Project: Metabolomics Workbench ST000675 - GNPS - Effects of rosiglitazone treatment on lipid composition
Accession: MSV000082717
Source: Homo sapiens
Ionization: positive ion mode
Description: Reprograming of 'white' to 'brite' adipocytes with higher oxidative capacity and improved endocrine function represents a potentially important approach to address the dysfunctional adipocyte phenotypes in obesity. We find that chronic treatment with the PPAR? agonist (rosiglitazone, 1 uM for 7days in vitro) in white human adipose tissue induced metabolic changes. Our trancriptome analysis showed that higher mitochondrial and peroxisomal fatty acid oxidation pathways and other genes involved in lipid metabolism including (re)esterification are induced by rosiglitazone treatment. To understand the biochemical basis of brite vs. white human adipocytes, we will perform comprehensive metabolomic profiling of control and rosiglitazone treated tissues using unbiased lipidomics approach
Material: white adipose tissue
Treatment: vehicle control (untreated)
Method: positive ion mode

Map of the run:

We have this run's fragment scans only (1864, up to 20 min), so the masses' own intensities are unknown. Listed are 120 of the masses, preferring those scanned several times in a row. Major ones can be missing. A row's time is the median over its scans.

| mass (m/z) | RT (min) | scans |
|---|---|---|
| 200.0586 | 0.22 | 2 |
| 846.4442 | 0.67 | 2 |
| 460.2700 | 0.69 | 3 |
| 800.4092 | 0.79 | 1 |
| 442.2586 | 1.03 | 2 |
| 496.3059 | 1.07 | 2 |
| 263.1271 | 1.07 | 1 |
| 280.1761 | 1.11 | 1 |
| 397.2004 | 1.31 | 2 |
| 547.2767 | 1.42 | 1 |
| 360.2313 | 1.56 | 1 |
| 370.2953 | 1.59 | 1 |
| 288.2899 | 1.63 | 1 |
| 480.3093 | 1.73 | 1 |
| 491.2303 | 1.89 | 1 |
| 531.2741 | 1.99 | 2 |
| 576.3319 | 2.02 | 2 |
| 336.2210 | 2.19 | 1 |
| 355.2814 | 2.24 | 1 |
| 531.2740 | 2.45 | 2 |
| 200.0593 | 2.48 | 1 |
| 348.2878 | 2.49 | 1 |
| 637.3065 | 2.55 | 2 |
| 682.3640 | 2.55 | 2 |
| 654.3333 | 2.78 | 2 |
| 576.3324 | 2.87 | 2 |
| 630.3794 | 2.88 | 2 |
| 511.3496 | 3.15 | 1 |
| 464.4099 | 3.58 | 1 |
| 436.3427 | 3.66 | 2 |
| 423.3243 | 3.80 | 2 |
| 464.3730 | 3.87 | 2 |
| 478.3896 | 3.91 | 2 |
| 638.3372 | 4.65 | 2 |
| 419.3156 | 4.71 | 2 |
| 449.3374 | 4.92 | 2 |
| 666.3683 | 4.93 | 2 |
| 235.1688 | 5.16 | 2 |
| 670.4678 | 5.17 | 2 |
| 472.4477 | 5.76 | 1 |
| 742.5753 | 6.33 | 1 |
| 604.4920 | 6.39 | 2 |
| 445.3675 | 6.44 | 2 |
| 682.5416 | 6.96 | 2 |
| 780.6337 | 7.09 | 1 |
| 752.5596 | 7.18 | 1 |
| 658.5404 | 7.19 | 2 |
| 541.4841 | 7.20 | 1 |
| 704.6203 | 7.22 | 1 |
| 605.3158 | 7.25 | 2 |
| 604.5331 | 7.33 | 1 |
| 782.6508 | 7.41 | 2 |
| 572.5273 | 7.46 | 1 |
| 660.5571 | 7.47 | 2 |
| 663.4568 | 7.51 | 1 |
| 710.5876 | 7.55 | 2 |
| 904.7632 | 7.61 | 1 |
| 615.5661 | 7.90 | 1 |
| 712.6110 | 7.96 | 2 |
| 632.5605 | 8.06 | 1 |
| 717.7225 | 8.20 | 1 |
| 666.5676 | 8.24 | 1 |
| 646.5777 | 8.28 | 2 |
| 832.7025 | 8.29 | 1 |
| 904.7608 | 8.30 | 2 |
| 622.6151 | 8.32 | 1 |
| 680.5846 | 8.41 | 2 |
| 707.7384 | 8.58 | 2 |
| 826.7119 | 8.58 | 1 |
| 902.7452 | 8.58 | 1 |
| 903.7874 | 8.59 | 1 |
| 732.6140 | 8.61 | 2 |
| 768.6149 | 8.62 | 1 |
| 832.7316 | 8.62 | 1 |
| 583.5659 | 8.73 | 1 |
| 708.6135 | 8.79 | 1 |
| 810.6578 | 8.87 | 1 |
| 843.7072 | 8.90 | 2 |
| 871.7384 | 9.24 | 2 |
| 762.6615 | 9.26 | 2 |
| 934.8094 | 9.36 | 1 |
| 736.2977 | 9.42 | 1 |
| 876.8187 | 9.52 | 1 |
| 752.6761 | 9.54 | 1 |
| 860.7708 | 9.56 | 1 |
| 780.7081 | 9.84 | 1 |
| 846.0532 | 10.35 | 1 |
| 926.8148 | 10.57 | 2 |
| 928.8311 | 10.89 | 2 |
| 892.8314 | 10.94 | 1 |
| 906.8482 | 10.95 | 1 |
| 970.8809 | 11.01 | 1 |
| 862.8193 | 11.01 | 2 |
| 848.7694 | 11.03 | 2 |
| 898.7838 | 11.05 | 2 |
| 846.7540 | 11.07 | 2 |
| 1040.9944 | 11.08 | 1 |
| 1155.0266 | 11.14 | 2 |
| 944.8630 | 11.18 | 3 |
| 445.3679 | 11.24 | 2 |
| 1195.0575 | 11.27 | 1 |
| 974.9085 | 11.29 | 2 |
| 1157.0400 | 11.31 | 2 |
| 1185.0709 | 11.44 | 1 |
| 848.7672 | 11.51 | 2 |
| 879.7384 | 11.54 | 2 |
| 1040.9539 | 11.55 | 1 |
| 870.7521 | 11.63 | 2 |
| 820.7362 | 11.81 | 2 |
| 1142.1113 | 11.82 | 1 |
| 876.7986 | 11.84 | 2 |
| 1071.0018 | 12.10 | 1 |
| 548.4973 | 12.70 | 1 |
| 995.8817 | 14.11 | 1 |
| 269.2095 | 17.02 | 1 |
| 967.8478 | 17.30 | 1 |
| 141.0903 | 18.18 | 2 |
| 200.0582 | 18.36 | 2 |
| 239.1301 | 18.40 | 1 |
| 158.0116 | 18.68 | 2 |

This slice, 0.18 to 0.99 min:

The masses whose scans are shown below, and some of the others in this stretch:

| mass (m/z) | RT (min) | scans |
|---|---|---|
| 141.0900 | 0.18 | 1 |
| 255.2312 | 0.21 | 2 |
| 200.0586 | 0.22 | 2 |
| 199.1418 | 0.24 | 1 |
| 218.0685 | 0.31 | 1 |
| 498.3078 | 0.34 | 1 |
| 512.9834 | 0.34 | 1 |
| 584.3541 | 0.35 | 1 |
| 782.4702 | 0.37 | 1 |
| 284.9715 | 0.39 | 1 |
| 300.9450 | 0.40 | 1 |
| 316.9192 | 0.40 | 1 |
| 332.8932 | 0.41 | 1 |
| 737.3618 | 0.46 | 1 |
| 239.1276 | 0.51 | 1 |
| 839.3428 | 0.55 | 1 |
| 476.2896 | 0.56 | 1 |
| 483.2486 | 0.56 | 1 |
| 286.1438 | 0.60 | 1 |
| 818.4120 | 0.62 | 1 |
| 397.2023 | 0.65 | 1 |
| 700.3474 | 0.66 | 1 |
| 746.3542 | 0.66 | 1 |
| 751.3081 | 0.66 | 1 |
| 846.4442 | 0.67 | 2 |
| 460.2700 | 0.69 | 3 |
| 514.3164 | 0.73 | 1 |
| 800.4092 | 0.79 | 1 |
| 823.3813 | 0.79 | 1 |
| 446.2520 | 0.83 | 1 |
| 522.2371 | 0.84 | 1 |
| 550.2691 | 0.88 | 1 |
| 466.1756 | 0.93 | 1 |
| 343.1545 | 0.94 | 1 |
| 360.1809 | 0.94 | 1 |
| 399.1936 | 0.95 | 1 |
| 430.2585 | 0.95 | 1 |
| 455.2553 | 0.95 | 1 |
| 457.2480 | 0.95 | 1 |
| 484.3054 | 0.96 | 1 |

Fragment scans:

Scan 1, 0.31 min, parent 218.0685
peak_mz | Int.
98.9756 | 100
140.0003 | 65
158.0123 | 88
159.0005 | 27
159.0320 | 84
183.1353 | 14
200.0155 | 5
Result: Reads as calcium adduct ion (CaC5H17NO4Na+). Estimated probability 0.55.

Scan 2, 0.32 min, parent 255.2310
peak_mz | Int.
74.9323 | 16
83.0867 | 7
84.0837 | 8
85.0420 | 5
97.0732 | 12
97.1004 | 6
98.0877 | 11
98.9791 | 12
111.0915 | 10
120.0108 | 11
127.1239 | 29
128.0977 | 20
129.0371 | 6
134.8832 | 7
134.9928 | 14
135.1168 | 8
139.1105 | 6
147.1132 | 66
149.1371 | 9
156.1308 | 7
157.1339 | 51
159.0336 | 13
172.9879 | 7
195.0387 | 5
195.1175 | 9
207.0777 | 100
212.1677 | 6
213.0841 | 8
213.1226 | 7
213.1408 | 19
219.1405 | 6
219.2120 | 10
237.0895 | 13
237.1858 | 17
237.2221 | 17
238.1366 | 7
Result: Ion formula probably C16H31O2+.

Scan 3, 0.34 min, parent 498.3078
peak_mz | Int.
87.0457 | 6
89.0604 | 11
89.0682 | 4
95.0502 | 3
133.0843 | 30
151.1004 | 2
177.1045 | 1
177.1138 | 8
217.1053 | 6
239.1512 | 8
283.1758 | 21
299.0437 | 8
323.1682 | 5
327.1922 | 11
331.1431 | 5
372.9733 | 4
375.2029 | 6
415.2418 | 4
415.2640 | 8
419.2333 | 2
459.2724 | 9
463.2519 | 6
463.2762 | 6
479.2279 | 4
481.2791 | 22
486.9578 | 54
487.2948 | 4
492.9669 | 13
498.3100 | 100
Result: By mass alone: 95.0502 C6H7O+, 89.0604 C4H9O2+. Possible markers: 89.0604 (polyethylene glycol unit).

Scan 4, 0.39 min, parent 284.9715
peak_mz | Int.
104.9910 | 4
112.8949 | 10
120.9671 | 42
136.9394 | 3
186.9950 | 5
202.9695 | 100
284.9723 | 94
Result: Reads as inorganic or metal-containing ion. Estimated probability 0.80.

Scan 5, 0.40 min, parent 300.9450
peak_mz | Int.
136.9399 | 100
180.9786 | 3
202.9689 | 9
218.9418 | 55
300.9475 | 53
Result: Reads as inorganic or metal-containing ion. Estimated probability 0.80.

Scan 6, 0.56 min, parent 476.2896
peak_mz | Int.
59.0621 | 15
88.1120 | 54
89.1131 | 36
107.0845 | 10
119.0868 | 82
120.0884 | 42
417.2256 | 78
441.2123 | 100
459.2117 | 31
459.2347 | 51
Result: By mass alone: 119.0868 C9H11+, 88.1120 C5H14N+.

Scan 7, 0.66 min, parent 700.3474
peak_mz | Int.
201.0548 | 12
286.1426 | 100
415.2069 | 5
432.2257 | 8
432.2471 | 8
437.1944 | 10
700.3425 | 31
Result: Ranked ion formulas (unconfirmed): C34H55NO12P+ 0.21; C41H50NO9+ 0.11.

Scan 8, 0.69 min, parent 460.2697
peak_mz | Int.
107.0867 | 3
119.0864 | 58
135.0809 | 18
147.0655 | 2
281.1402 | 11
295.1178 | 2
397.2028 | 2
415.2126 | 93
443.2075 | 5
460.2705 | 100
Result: Ion formula probably C26H38NO6+. Estimated probability 0.59.
Assigned peaks: 119.0864 = C9H11+; 135.0809 = C9H11O+; 281.1402 = C15H21O5+; 415.2126 = C24H31O6+ loss of C2H7N; 460.2705 = C26H38NO6+ (precursor)

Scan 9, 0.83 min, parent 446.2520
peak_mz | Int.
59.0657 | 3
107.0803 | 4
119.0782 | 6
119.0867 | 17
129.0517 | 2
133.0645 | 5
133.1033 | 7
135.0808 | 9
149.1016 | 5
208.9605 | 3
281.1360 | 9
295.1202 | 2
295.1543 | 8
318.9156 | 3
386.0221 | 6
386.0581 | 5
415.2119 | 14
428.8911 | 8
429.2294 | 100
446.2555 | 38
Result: Mass differences fit CH5N to 415.2119. By mass alone: 119.0867 C9H11+.

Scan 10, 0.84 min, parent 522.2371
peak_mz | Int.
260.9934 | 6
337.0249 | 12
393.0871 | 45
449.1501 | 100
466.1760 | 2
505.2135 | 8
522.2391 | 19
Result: Ranked ion formulas (unconfirmed): C23H40NO10S+ 0.49.

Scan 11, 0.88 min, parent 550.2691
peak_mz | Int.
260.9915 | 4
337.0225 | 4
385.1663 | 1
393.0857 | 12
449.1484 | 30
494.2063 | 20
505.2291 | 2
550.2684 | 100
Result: Mass differences fit C4H8 to 494.2063. Ranked ion formulas (unconfirmed): C25H44NO10S+ 0.16.

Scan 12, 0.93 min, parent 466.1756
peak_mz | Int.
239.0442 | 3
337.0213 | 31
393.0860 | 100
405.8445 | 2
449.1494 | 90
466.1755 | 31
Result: Mass differences fit NH3 to 449.1494.

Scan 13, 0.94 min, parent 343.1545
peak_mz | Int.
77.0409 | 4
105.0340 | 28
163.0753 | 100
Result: Tentatively Di(propylene glycol) dibenzoate, CC(COCC(C)OC(=O)c1ccccc1)OC(=O)c1ccccc1 (C20H22O5, [M+H]+). Estimated probability 0.69. Likely class: Benzene and substituted derivatives.
Chance of each structure for C20H22O5 [M+H]+: Di(propylene glycol) dibenzoate, CC(COCC(C)OC(=O)c1ccccc1)OC(=O)c1ccccc1: 0.69; 2-(2-benzoyloxypropoxy)propyl benzoate, CC(COC(=O)c1ccccc1)OCC(C)OC(=O)c1ccccc1: 0.09; 3-(3-benzoyloxypropoxy)propyl benzoate, O=C(OCCCOCCCOC(=O)c1ccccc1)c1ccccc1: 0.08; 2-(1-benzoyloxypropan-2-yloxy)propyl benzoate, CC(COC(=O)c1ccccc1)OC(C)COC(=O)c1ccccc1: 0.08; not listed: 0.06
Assigned peaks: 105.0340 = C7H5O+; 163.0753 = C10H11O2+

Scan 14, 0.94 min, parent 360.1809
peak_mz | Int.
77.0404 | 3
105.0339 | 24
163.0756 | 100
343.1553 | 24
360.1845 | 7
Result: Elutes with scan 13, and the two masses fit one molecule, C20H22O5, as [M+H]+ there and [M+NH4]+ here. [M+NH4]+ of C20H22O5; a weak lead is Di(propylene glycol) dibenzoate, CC(COCC(C)OC(=O)c1ccccc1)OC(=O)c1ccccc1 or something close to it. Estimated probability 0.58.
Chance of each structure for C20H22O5 [M+NH4]+: Di(propylene glycol) dibenzoate, CC(COCC(C)OC(=O)c1ccccc1)OC(=O)c1ccccc1: 0.40; 3-(3-benzoyloxypropoxy)propyl benzoate, O=C(OCCCOCCCOC(=O)c1ccccc1)c1ccccc1: 0.08; 2-(2-benzoyloxypropoxy)propyl benzoate, CC(COC(=O)c1ccccc1)OCC(C)OC(=O)c1ccccc1: 0.04; 2-(1-benzoyloxypropan-2-yloxy)propyl benzoate, CC(COC(=O)c1ccccc1)OC(C)COC(=O)c1ccccc1: 0.03; not listed: 0.45
Assigned peaks: 105.0339 = C7H5O+; 163.0756 = C10H11O2+; 343.1553 = C20H23O5+ loss of NH3; 360.1845 = C20H26NO5+ (precursor)

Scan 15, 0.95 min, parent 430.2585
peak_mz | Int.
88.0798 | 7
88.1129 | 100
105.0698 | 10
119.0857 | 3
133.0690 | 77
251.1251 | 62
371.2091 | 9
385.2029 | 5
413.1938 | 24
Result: By mass alone: 105.0698 C8H9+, 88.1129 C5H14N+.

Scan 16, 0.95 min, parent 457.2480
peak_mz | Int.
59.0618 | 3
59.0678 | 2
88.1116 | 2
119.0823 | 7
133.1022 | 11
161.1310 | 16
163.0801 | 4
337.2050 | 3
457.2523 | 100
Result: By mass alone: 133.1022 C10H13+, 88.1116 C5H14N+.

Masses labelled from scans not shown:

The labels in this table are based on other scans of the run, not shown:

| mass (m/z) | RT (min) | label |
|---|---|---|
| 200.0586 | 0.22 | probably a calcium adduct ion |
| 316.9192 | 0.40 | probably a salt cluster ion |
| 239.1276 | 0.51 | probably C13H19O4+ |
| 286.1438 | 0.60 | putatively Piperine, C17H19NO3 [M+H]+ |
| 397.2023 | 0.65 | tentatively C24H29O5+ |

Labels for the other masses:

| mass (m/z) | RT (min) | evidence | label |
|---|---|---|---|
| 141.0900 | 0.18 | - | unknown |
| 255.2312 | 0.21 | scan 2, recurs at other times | tentatively C16H31O2+ (perhaps background, or a peak's tail) |
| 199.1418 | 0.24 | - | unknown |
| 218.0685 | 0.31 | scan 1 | probably a calcium adduct ion |
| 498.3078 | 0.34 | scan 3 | unknown |
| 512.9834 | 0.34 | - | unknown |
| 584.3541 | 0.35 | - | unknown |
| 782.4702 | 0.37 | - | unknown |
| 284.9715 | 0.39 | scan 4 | probably an inorganic or metal-containing ion |
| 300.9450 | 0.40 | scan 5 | probably an inorganic or metal-containing ion |
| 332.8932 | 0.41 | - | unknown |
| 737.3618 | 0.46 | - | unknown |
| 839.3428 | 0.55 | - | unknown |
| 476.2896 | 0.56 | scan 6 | unknown |
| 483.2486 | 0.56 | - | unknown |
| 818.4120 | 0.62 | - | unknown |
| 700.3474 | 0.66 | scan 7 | unknown |
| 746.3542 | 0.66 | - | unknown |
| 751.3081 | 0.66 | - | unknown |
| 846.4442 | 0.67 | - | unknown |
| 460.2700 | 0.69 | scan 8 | tentatively C26H38NO6+ |
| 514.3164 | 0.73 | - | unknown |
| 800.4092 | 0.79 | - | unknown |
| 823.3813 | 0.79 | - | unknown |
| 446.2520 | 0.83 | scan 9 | unknown |
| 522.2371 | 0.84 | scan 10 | unknown |
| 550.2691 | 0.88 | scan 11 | unknown |
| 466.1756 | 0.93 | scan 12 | unknown |
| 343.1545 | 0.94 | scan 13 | tentatively Di(propylene glycol) dibenzoate, C20H22O5 [M+H]+, usually a lab contaminant |
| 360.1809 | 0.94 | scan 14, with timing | probably [M+NH4]+ of the molecule that gives 343.1545 (tentatively Di(propylene glycol) dibenzoate), usually a lab contaminant |
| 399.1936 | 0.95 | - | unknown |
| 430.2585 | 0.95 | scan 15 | unknown |
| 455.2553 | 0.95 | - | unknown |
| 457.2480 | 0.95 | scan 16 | unknown |
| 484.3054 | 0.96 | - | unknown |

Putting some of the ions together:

- At 0.94 min, 2 masses probably come from one molecule, tentatively Di(propylene glycol) dibenzoate (C20H22O5), usually a lab contaminant: 343.1545 [M+H]+ and 360.1809 [M+NH4]+.